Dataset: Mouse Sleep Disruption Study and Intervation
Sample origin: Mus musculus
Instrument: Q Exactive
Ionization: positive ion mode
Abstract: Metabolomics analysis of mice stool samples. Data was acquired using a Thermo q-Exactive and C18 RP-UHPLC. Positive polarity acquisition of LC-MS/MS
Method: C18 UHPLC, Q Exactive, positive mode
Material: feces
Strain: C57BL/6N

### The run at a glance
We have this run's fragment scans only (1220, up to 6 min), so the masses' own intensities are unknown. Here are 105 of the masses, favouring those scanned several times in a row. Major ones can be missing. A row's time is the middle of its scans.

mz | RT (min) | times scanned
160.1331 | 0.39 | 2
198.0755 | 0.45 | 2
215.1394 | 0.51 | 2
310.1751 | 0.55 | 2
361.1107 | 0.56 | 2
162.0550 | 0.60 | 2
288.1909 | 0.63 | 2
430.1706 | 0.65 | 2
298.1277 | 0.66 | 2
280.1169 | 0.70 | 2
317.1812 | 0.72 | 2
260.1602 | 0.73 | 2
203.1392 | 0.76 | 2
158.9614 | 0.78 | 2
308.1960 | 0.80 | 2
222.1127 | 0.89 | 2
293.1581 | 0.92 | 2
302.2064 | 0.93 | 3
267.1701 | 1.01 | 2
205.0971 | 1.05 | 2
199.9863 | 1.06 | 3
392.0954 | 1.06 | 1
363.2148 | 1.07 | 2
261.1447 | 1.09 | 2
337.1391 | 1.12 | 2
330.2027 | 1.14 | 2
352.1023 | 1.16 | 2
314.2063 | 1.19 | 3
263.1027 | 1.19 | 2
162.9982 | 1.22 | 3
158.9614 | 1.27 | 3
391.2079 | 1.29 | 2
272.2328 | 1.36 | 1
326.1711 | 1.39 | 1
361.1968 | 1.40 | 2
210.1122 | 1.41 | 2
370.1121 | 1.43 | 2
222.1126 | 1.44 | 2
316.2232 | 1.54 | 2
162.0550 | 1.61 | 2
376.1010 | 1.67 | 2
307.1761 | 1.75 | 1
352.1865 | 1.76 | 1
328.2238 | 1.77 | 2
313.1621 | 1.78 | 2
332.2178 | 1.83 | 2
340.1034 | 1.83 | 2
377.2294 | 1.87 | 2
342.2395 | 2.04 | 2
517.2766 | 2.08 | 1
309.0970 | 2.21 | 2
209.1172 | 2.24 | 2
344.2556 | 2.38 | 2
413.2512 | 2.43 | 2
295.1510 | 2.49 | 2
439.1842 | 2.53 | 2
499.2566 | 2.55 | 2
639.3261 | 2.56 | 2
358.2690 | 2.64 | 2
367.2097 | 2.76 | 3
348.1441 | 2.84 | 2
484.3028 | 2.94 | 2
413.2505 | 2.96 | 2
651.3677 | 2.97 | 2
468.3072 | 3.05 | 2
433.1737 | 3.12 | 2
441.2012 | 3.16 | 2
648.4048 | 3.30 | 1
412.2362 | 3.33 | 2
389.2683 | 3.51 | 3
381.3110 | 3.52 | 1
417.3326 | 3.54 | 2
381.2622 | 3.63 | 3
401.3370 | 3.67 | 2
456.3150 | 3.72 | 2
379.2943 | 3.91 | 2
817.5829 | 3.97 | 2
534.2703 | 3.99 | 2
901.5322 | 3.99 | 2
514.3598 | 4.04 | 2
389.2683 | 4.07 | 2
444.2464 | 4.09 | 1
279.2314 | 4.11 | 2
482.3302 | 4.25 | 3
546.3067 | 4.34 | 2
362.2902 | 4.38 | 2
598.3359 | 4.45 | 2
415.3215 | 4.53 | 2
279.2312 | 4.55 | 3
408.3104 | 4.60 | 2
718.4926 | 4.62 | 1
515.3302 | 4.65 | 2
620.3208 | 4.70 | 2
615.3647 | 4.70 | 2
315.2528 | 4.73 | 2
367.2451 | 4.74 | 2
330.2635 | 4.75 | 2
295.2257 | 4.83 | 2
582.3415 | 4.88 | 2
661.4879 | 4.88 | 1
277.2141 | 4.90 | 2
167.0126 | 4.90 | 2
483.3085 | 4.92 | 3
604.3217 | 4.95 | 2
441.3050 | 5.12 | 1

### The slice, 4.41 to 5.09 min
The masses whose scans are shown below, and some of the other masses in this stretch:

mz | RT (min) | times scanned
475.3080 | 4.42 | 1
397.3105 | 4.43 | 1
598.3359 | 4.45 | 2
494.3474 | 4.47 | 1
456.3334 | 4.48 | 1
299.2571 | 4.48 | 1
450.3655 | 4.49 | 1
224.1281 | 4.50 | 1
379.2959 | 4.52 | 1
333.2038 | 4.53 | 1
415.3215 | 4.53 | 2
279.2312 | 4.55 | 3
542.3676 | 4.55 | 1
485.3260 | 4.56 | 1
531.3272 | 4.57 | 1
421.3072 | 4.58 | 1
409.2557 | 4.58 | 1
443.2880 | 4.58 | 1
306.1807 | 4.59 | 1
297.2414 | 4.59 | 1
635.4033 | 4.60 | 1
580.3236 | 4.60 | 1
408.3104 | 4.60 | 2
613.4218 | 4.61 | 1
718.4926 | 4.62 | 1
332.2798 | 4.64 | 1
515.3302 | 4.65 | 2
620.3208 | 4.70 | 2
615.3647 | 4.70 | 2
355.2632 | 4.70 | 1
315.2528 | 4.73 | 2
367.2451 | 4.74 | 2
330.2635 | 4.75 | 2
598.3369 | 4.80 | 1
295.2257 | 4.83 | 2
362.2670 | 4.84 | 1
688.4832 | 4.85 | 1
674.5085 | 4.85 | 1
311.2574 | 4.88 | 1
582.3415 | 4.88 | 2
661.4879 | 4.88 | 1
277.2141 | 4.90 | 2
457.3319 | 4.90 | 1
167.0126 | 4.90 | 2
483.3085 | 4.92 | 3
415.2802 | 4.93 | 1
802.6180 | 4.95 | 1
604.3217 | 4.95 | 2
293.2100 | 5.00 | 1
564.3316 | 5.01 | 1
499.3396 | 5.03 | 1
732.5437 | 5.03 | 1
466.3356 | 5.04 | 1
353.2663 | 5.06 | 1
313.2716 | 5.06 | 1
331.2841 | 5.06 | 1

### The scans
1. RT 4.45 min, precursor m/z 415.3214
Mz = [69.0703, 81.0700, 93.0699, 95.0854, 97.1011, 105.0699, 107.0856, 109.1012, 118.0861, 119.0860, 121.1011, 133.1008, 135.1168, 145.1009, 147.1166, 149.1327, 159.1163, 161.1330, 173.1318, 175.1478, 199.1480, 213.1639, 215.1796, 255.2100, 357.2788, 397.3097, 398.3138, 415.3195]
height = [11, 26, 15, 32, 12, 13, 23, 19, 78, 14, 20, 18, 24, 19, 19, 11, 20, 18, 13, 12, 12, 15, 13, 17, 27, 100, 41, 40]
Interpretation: [M+H-2H2O]+ of C27H46O5; probably trihydroxycholestanoic acid, CC(CCCC(C)C1CCC2C3C(O)CC4CC(O)CCC4(C)C3CC(O)C12C)C(=O)O or a near isomer. Class: Steroids and steroid derivatives.
Peak assignments: 69.0703 = C5H9+; 81.0700 = C6H9+; 93.0699 = C7H9+; 95.0854 = C7H11+; 97.1011 = C7H13+; 105.0699 = C8H9+; 107.0856 = C8H11+; 109.1012 = C8H13+; 119.0860 = C9H11+; 121.1011 = C9H13+; 133.1008 = C10H13+; 135.1168 = C10H15+; 145.1009 = C11H13+; 147.1166 = C11H15+; 149.1327 = C11H17+; 159.1163 = C12H15+; 161.1330 = C12H17+; 173.1318 = C13H17+; 175.1478 = C13H19+; 199.1480 = C15H19+; 213.1639 = C16H21+; 215.1796 = C16H23+; 255.2100 = C19H27+; 357.2788 = C24H37O2+ (C3H6O lost); 397.3097 = C27H41O2+ (H2O lost); 415.3195 = C27H43O3+ precursor
Possible structures for C27H46O5 [M+H-2H2O]+ (probability): trihydroxycholestanoic acid, CC(CCCC(C)C1CCC2C3C(O)CC4CC(O)CCC4(C)C3CC(O)C12C)C(=O)O, p=0.20; CC(CCCC(C)C1CC(O)C2C3C(O)CC4CC(O)CCC4(C)C3CCC12C)C(=O)O, p=0.06; CCC1C(O)C2C(CC(O)C3(C)C(C(C)CC(C)C(=O)O)CCC23)C2(C)CCC(O)CC12, p=0.04; other, p=0.70

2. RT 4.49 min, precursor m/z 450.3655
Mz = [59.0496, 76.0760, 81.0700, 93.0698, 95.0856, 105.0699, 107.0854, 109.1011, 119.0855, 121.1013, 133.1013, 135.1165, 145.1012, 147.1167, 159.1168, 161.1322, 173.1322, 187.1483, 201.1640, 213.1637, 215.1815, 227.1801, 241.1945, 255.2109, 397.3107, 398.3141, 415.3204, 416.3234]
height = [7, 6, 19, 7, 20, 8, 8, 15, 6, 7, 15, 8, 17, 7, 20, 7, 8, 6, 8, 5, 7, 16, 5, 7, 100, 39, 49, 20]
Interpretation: By mass alone: 173.1322 C13H17+, 161.1322 C12H17+, 159.1168 C12H15+, 147.1167 C11H15+, 145.1012 C11H13+, 135.1165 C10H15+, 133.1013 C10H13+, 121.1013 C9H13+, 119.0855 C9H11+, 109.1011 C8H13+, 107.0854 C8H11+, 105.0699 C8H9+, 95.0856 C7H11+, 93.0698 C7H9+, 81.0700 C6H9+, 76.0760 C3H10NO+, 59.0496 C3H7O+.

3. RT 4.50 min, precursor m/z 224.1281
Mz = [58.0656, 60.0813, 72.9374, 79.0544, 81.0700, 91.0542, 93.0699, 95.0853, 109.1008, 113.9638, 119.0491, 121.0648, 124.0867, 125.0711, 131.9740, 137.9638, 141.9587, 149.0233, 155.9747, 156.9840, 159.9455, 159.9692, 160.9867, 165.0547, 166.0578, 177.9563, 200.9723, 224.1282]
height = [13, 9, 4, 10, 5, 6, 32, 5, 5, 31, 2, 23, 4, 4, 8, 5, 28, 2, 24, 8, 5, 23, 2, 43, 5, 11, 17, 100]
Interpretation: Composition C12H18NO3+; not identified further.

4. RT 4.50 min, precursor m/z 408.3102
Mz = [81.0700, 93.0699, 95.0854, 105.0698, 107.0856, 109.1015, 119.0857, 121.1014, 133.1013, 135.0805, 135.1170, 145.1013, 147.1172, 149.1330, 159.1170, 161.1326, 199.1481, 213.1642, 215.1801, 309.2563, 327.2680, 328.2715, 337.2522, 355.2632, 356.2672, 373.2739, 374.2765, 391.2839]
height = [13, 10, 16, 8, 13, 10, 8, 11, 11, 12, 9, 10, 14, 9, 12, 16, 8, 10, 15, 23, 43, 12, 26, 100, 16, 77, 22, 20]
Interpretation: Tentatively 12-Ketolithocholic acid, CC(CCC(=O)O)C1CCC2C3CCC4CC(O)CCC4(C)C3CC(=O)C12C (C24H38O4, [M+NH4]+). Class: Steroids and steroid derivatives.
Peak assignments: 81.0700 = C6H9+; 93.0699 = C7H9+; 95.0854 = C7H11+; 105.0698 = C8H9+; 107.0856 = C8H11+; 109.1015 = C8H13+; 119.0857 = C9H11+; 121.1014 = C9H13+; 133.1013 = C10H13+; 135.0805 = C9H11O+; 135.1170 = C10H15+; 145.1013 = C11H13+; 147.1172 = C11H15+; 149.1330 = C11H17+; 159.1170 = C12H15+; 161.1326 = C12H17+; 199.1481 = C15H19+; 213.1642 = C16H21+; 215.1801 = C16H23+; 309.2563 = C23H33+; 327.2680 = C23H35O+; 337.2522 = C24H33O+; 355.2632 = C24H35O2+ (2 H2O + NH3 lost); 373.2739 = C24H37O3+ (H2O + NH3 lost); 391.2839 = C24H39O4+ (NH3 lost)
Possible structures for C24H38O4 [M+NH4]+ (probability): 12-Ketolithocholic acid, CC(CCC(=O)O)C1CCC2C3CCC4CC(O)CCC4(C)C3CC(=O)C12C, p=0.56; 7beta-Hydroxy-12-oxo-5beta-cholan-24-oic Acid, CC(CCC(=O)O)C1CCC2C3C(O)CC4CCCCC4(C)C3CC(=O)C12C, p=0.07; 3a,7k-chenodeoxy-cholic-acid, CC(CCC(=O)O)C1CCC2C3C(=O)CC4CC(O)CCC4(C)C3CCC12C, p=0.06; other, p=0.31

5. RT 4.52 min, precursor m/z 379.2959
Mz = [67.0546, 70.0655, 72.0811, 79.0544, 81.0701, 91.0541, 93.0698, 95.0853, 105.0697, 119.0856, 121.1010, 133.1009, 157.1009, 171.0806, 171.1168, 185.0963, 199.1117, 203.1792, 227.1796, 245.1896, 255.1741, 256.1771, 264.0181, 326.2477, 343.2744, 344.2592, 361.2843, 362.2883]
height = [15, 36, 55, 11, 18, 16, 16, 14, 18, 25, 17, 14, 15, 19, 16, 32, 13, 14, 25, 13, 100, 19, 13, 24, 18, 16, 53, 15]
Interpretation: Likely formula C22H38N2O3 ([M+H]+, ion C22H39N2O3+).
Peak assignments: 67.0546 = C5H7+; 70.0655 = C4H8N+; 72.0811 = C4H10N+; 79.0544 = C6H7+; 81.0701 = C6H9+; 91.0541 = C7H7+; 93.0698 = C7H9+; 95.0853 = C7H11+; 105.0697 = C8H9+; 119.0856 = C9H11+; 121.1010 = C9H13+; 133.1009 = C10H13+; 157.1009 = C12H13+; 171.0806 = C12H11O+; 171.1168 = C13H15+; 185.0963 = C13H13O+; 199.1117 = C14H15O+; 203.1792 = C15H23+; 245.1896 = C17H25O+; 326.2477 = C22H32NO+ (2 H2O + NH3 lost); 343.2744 = C22H35N2O+ (2 H2O lost); 344.2592 = C22H34NO2+ (H2O + NH3 lost); 361.2843 = C22H37N2O2+ (H2O lost)

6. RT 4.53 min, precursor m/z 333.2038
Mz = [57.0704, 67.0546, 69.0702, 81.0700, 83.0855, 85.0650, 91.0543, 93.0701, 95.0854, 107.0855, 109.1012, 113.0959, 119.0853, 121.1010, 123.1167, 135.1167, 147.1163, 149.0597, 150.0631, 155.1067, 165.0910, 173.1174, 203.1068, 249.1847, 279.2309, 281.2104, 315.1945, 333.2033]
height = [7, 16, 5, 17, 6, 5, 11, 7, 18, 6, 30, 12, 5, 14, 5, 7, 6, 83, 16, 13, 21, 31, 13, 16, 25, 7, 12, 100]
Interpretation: Likely formula C18H30O4 ([M+Na]+, ion C18H30NaO4+).
Peak assignments: 57.0704 = C4H9+; 67.0546 = C5H7+; 69.0702 = C5H9+; 81.0700 = C6H9+; 83.0855 = C6H11+; 85.0650 = C5H9O+; 91.0543 = C7H7+; 93.0701 = C7H9+; 95.0854 = C7H11+; 107.0855 = C8H11+; 109.1012 = C8H13+; 113.0959 = C7H13O+; 119.0853 = C9H11+; 121.1010 = C9H13+; 123.1167 = C9H15+; 135.1167 = C10H15+; 147.1163 = C11H15+; 149.0597 = C9H9O2+; 155.1067 = C9H15O2+; 165.0910 = C10H13O2+; 173.1174 = C9H17O3+; 249.1847 = C16H25O2+ (C2H5NaO2 lost); 315.1945 = C18H28NaO3+ (H2O lost); 333.2033 = C18H30NaO4+ precursor

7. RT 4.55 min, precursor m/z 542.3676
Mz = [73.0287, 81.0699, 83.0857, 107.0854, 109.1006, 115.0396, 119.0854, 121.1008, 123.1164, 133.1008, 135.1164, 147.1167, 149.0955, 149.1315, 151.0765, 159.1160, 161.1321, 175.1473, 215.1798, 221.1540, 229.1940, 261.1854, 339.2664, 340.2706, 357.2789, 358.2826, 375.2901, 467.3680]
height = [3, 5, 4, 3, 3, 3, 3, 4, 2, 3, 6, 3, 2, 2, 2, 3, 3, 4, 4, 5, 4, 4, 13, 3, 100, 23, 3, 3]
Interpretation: Likely formula C29H48O8 ([M+NH4]+, ion C29H52NO8+). Much of the strong signal is not assigned to this ion.

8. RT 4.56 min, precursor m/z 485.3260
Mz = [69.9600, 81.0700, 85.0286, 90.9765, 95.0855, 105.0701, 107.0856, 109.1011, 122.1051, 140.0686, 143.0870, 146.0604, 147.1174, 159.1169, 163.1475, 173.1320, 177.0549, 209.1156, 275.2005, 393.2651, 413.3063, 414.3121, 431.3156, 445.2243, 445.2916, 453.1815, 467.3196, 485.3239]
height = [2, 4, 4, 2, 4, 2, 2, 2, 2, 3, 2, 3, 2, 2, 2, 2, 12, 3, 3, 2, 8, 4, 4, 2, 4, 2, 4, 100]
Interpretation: Tentative composition C30H45O5+. This scan alone may not settle the call.
Peak assignments: 81.0700 = C6H9+; 85.0286 = C4H5O2+; 95.0855 = C7H11+; 105.0701 = C8H9+; 107.0856 = C8H11+; 109.1011 = C8H13+; 147.1174 = C11H15+; 159.1169 = C12H15+; 163.1475 = C12H19+; 173.1320 = C13H17+; 177.0549 = C10H9O3+; 275.2005 = C18H27O2+; 393.2651 = C23H37O5+ (C7H8 lost); 413.3063 = C27H41O3+ (C3H4O2 lost); 414.3121 = C27H42O3+•; 431.3156 = C27H43O4+ (C3H2O lost); 445.2916 = C27H41O5+ (C3H4 lost); 485.3239 = C30H45O5+ precursor

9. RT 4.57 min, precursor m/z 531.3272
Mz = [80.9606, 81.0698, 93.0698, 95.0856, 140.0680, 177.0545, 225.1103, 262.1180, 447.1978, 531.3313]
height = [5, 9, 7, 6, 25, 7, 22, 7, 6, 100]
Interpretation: By mass alone: 95.0856 C7H11+, 93.0698 C7H9+, 81.0698 C6H9+.

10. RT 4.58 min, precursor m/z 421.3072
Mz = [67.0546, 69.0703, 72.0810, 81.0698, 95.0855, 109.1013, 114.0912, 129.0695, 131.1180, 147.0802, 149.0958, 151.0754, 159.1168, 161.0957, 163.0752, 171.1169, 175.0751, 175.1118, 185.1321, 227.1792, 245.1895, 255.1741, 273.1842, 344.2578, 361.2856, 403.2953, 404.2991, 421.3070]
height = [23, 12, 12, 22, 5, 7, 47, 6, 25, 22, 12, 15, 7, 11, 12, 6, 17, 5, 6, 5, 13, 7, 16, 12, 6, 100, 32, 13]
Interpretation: Likely formula C24H40N2O4 ([M+H]+, ion C24H41N2O4+).
Peak assignments: 67.0546 = C5H7+; 69.0703 = C5H9+; 72.0810 = C4H10N+; 81.0698 = C6H9+; 95.0855 = C7H11+; 109.1013 = C8H13+; 114.0912 = C6H12NO+; 129.0695 = C10H9+; 131.1180 = C6H15N2O+; 147.0802 = C10H11O+; 149.0958 = C10H13O+; 151.0754 = C9H11O2+; 159.1168 = C12H15+; 161.0957 = C11H13O+; 163.0752 = C10H11O2+; 171.1169 = C13H15+; 175.0751 = C11H11O2+; 175.1118 = C12H15O+; 185.1321 = C14H17+; 227.1792 = C17H23+; 245.1895 = C17H25O+; 273.1842 = C18H25O2+; 344.2578 = C22H34NO2+ (C2H7NO2 lost); 361.2856 = C22H37N2O2+ (C2H4O2 lost); 403.2953 = C24H39N2O3+ (H2O lost); 421.3070 = C24H41N2O4+ precursor

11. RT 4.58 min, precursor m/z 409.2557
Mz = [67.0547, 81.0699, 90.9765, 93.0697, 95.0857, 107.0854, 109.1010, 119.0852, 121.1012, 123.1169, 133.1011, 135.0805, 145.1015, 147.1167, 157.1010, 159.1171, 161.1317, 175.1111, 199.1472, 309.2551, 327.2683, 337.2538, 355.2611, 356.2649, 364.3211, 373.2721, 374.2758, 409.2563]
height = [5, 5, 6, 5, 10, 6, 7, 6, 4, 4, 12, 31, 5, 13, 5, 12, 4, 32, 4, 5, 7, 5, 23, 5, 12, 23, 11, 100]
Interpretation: By mass alone: 159.1171 C12H15+, 157.1010 C12H13+, 147.1167 C11H15+, 145.1015 C11H13+, 133.1011 C10H13+, 123.1169 C9H15+, 121.1012 C9H13+, 119.0852 C9H11+, 109.1010 C8H13+, 107.0854 C8H11+, 95.0857 C7H11+, 93.0697 C7H9+, 81.0699 C6H9+, 67.0547 C5H7+.

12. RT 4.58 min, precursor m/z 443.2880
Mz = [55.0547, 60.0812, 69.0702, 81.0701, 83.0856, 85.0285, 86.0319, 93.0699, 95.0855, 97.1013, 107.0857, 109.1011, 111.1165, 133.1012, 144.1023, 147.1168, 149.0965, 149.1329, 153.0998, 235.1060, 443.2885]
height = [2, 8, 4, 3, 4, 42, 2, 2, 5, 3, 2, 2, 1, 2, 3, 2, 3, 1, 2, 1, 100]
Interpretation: Comes out with scan 10, and the two masses fit one molecule, C24H40N2O4, as [M+H]+ there and [M+Na]+ here. So this ion is probably C24H40N2NaO4+.
Peak assignments: 60.0812 = C3H10N+; 69.0702 = C5H9+; 81.0701 = C6H9+; 83.0856 = C6H11+; 85.0285 = C4H5O2+; 93.0699 = C7H9+; 95.0855 = C7H11+; 97.1013 = C7H13+; 107.0857 = C8H11+; 109.1011 = C8H13+; 133.1012 = C10H13+; 144.1023 = C7H14NO2+; 149.0965 = C10H13O+; 153.0998 = C6H14N2NaO+; 443.2885 = C24H40N2NaO4+ precursor

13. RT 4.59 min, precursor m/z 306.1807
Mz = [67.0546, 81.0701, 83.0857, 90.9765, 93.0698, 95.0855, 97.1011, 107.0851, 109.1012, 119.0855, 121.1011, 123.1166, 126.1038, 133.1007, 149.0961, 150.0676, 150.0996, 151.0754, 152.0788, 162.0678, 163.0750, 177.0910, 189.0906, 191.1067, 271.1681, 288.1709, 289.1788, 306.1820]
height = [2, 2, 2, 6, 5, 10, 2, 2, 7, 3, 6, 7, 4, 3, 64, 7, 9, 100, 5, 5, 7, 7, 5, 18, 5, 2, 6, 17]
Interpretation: Ranked ion formulas (unconfirmed): C16H24N3O3+ 0.88. If right, neutral C16H23N3O3, [M+H]+. Assuming C16H24N3O3+: fragment formulas: 191.1067 C12H15O2+, 189.0906 C12H13O2+, 177.0910 C11H13O2+, 163.0750 C10H11O2+, 151.0754 C9H11O2+, 149.0961 C10H13O+, 123.1166 C9H15+, 121.1011 C9H13+, 109.1012 C8H13+, 95.0855 C7H11+, 93.0698 C7H9+.

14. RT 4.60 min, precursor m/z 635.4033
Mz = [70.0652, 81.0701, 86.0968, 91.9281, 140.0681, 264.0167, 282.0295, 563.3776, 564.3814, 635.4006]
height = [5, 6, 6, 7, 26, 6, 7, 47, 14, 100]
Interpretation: By mass alone: 86.0968 C5H12N+, 81.0701 C6H9+, 70.0652 C4H8N+.

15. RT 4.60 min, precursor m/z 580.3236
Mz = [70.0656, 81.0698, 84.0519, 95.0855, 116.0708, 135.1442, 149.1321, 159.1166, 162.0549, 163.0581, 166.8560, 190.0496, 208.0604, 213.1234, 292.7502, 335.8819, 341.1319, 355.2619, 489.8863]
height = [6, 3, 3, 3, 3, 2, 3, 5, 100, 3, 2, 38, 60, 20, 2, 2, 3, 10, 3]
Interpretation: Tentative composition C29H51KNO8+. Another ion of the same compound would help confirm this.
Peak assignments: 70.0656 = C4H8N+; 159.1166 = C12H15+; 162.0549 = C9H8NO2+; 190.0496 = C10H8NO3+; 208.0604 = C10H10NO4+; 355.2619 = C19H40KO3+

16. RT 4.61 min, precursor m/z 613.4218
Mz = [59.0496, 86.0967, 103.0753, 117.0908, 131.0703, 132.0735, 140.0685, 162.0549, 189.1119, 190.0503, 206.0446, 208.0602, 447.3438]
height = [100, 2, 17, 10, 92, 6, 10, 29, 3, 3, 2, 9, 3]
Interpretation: Tentative composition C29H61N2O11+. Another ion of the same compound would help confirm this.
Peak assignments: 59.0496 = C3H7O+; 103.0753 = C5H11O2+; 117.0908 = C6H13O2+; 131.0703 = C6H11O3+; 162.0549 = C9H8NO2+; 208.0602 = C10H10NO4+

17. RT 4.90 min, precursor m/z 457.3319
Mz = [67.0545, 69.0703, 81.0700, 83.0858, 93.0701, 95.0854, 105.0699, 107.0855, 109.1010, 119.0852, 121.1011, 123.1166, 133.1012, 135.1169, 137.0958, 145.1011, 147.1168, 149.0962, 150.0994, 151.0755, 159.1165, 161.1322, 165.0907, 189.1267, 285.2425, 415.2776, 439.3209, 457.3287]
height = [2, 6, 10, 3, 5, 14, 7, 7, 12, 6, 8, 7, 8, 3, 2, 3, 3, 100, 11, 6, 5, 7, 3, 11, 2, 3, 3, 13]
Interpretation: Composition C29H45O4+; not identified further. This scan alone may not settle the call.
Peak assignments: 69.0703 = C5H9+; 81.0700 = C6H9+; 93.0701 = C7H9+; 95.0854 = C7H11+; 105.0699 = C8H9+; 107.0855 = C8H11+; 109.1010 = C8H13+; 119.0852 = C9H11+; 121.1011 = C9H13+; 123.1166 = C9H15+; 133.1012 = C10H13+; 149.0962 = C10H13O+; 151.0755 = C9H11O2+; 159.1165 = C12H15+; 161.1322 = C12H17+; 189.1267 = C13H17O+; 457.3287 = C29H45O4+ precursor

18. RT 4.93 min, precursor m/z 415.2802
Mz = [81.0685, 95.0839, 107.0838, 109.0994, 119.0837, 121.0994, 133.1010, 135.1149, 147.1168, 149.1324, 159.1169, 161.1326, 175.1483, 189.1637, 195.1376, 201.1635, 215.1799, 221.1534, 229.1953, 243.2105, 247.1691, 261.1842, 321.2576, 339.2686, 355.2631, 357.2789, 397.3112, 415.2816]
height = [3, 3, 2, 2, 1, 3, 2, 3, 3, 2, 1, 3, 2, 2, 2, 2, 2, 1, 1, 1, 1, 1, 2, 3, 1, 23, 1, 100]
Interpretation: [M+Na]+ of C24H40O4; probably ChenoDeoxyCholic acid, CC(CCC(=O)O)C1CCC2C3C(O)CC4CC(O)CCC4(C)C3CCC12C or a near isomer. Class: Steroids and steroid derivatives.
Peak assignments: 133.1010 = C10H13+; 147.1168 = C11H15+; 149.1324 = C11H17+; 159.1169 = C12H15+; 161.1326 = C12H17+; 175.1483 = C13H19+; 189.1637 = C14H21+; 195.1376 = C12H19O2+; 201.1635 = C15H21+; 215.1799 = C16H23+; 221.1534 = C14H21O2+; 229.1953 = C17H25+; 243.2105 = C18H27+; 247.1691 = C16H23O2+; 261.1842 = C17H25O2+; 321.2576 = C24H33+; 339.2686 = C24H35O+; 357.2789 = C24H37O2+; 415.2816 = C24H40NaO4+ precursor

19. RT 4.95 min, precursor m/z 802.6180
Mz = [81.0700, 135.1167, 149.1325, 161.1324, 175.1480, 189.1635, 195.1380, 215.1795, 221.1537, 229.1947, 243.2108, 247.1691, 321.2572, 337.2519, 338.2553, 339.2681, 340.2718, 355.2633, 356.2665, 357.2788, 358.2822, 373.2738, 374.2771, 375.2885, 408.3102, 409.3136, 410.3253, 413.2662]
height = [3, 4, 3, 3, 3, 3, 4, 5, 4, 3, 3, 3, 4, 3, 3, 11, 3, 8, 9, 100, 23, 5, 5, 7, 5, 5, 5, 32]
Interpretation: Appears at about the same time as scan 18, and together they fit one molecule, C24H40O4, as [M+Na]+ there and [2M+NH4]+ here. The ion is then C48H84NO8+.
Peak assignments: 195.1380 = C12H19O2+; 215.1795 = C16H23+; 321.2572 = C24H33+; 339.2681 = C24H35O+; 355.2633 = C24H35O2+; 357.2788 = C24H37O2+; 373.2738 = C24H37O3+; 375.2885 = C24H39O3+; 408.3102 = C24H42NO4+; 409.3136 = C21H45O7+; 410.3253 = C24H44NO4+; 413.2662 = C26H37O4+

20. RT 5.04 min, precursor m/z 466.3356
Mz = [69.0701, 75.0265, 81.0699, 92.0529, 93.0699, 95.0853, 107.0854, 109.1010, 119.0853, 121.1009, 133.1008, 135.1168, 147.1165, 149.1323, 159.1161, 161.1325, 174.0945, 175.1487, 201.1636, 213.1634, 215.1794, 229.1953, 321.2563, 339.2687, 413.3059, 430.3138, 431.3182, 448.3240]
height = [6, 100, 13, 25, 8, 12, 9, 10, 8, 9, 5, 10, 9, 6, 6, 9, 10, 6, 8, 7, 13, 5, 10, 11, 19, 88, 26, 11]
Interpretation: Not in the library, but it fragments like Met-HDCA (CSCCC(NC(=O)CCC(C)C1CCC2C3CC(O)C4CC(O)CCC4(C)C3CCC12C)C(=O)O) offset by -58.0055 = -C2H2O2. Ion C27H48NO3S+, neutral C27H47NO3S. The scaffold is a hypothesis.
Peak assignments: 75.0265 = C3H7S+; 81.0699 = C6H9+; 92.0529 = C3H10NS+; 93.0699 = C7H9+; 95.0853 = C7H11+; 107.0854 = C8H11+; 109.1010 = C8H13+; 119.0853 = C9H11+; 121.1009 = C9H13+; 133.1008 = C10H13+; 135.1168 = C10H15+; 147.1165 = C11H15+; 149.1323 = C11H17+; 159.1161 = C12H15+; 161.1325 = C12H17+; 174.0945 = C8H16NOS+; 175.1487 = C13H19+; 201.1636 = C15H21+; 213.1634 = C16H21+; 215.1794 = C16H23+; 321.2563 = C24H33+; 339.2687 = C24H35O+; 430.3138 = C27H44NOS+ (2 H2O lost); 448.3240 = C27H46NO2S+ (H2O lost)

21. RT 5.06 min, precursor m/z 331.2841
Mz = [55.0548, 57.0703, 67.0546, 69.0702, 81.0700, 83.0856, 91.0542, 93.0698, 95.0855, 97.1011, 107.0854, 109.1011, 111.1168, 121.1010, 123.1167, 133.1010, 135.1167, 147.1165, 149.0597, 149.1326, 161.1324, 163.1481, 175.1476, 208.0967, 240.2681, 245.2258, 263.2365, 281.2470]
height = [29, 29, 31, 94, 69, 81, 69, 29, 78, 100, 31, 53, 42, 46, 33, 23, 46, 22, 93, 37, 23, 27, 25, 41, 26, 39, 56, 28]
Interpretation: Likely formula C19H38O4 ([M+H]+, ion C19H39O4+). Class: Fatty Acyls.
Peak assignments: 55.0548 = C4H7+; 57.0703 = C4H9+; 67.0546 = C5H7+; 69.0702 = C5H9+; 81.0700 = C6H9+; 83.0856 = C6H11+; 91.0542 = C7H7+; 93.0698 = C7H9+; 95.0855 = C7H11+; 97.1011 = C7H13+; 107.0854 = C8H11+; 109.1011 = C8H13+; 111.1168 = C8H15+; 121.1010 = C9H13+; 123.1167 = C9H15+; 133.1010 = C10H13+; 135.1167 = C10H15+; 147.1165 = C11H15+; 149.1326 = C11H17+; 161.1324 = C12H17+; 163.1481 = C12H19+; 175.1476 = C13H19+; 245.2258 = C18H29+; 263.2365 = C18H31O+; 281.2470 = C18H33O2+
Possible structures for C19H38O4 [M+H]+ (probability): methyl 9,18-dihydroxyoctadecanoate, COC(=O)CCCCCCCC(O)CCCCCCCCCO, p=0.14; methyl 10,18-dihydroxyoctadecanoate, COC(=O)CCCCCCCCC(O)CCCCCCCCO, p=0.13; methyl 9,10-dihydroxyoctadecanoate, CCCCCCCCC(O)C(O)CCCCCCCC(=O)OC, p=0.04; other, p=0.69

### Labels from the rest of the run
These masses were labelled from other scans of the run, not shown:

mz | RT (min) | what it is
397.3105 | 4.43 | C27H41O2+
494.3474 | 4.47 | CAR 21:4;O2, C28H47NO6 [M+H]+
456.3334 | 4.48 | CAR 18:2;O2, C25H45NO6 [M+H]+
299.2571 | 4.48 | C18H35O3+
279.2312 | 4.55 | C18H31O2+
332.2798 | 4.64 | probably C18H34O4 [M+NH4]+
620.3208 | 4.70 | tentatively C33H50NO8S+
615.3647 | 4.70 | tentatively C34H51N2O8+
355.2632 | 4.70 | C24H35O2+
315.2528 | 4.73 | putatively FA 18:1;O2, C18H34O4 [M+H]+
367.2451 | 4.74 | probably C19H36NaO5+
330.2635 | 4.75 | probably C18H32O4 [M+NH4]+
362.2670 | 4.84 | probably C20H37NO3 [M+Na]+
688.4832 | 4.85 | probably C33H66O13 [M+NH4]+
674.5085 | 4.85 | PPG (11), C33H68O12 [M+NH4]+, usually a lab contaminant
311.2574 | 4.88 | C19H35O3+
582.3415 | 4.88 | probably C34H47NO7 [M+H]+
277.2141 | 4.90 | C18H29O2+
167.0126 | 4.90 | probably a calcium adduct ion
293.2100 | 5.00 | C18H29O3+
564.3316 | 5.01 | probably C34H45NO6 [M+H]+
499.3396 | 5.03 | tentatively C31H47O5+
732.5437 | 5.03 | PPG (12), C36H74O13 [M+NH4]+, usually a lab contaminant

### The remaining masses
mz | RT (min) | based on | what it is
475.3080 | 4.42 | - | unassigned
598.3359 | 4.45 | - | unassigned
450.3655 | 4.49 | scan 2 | unassigned
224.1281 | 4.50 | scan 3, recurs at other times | probably C12H18NO3+ (perhaps background, or a peak's tail)
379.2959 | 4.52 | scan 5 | probably C22H38N2O3 [M+H]+
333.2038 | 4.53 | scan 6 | probably C18H30O4 [M+Na]+
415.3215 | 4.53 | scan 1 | likely trihydroxycholestanoic acid or an isomer, C27H46O5 [M+H-2H2O]+
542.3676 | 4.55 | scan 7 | probably C29H48O8 [M+NH4]+ (the spectrum may be mixed)
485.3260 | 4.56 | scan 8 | tentatively C30H45O5+
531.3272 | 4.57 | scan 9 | unassigned
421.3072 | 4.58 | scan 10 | probably C24H40N2O4 [M+H]+
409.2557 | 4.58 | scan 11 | unassigned
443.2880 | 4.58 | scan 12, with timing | probably [M+Na]+ of the molecule that gives 421.3072 (C24H40N2O4)
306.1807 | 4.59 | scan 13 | unassigned
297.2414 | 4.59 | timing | probably [M+H-H2O]+ of the molecule that gives 332.2798 (C18H34O4)
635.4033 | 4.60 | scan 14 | unassigned
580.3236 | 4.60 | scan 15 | tentatively C29H51KNO8+
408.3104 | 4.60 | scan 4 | tentatively 12-Ketolithocholic acid, C24H38O4 [M+NH4]+
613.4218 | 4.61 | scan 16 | tentatively C29H61N2O11+
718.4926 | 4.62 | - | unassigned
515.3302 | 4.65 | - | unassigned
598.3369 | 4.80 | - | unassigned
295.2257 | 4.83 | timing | probably [M+H-H2O]+ of the molecule that gives 330.2635 (C18H32O4)
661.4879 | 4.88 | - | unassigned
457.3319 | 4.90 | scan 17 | probably C29H45O4+
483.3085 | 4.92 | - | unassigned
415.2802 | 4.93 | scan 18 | likely ChenoDeoxyCholic acid or an isomer, C24H40O4 [M+Na]+
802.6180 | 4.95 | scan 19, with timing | probably [2M+NH4]+ of the molecule that gives 415.2802 (likely ChenoDeoxyCholic acid or an isomer)
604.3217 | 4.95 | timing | probably [M+Na]+ of the molecule that gives 582.3415 (C34H47NO7)
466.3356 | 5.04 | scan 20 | C27H48NO3S+
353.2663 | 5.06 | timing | probably [M+Na]+ of the molecule that gives 331.2841 (C19H38O4)
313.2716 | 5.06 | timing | probably [M+H-H2O]+ of the molecule that gives 331.2841 (C19H38O4)
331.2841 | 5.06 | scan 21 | probably C19H38O4 [M+H]+

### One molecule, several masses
- At 4.58 min, 2 masses probably come from one molecule, C24H40N2O4: 421.3072 [M+H]+ and 443.2880 [M+Na]+.
- At 4.64 min, 2 masses probably come from one molecule, C18H34O4: 332.2798 [M+NH4]+ and 297.2414 [M+H-H2O]+.
- At 4.75 min, 2 masses probably come from one molecule, C18H32O4: 330.2635 [M+NH4]+ and 295.2257 [M+H-H2O]+.
- At 4.88 min, 2 masses probably come from one molecule, C34H47NO7: 582.3415 [M+H]+ and 604.3217 [M+Na]+.
- At 4.93 min, 2 masses probably come from one molecule, likely ChenoDeoxyCholic acid or an isomer (C24H40O4): 415.2802 [M+Na]+ and 802.6180 [2M+NH4]+.
- At 5.06 min, 3 masses probably come from one molecule, C19H38O4: 331.2841 [M+H]+, 353.2663 [M+Na]+ and 313.2716 [M+H-H2O]+.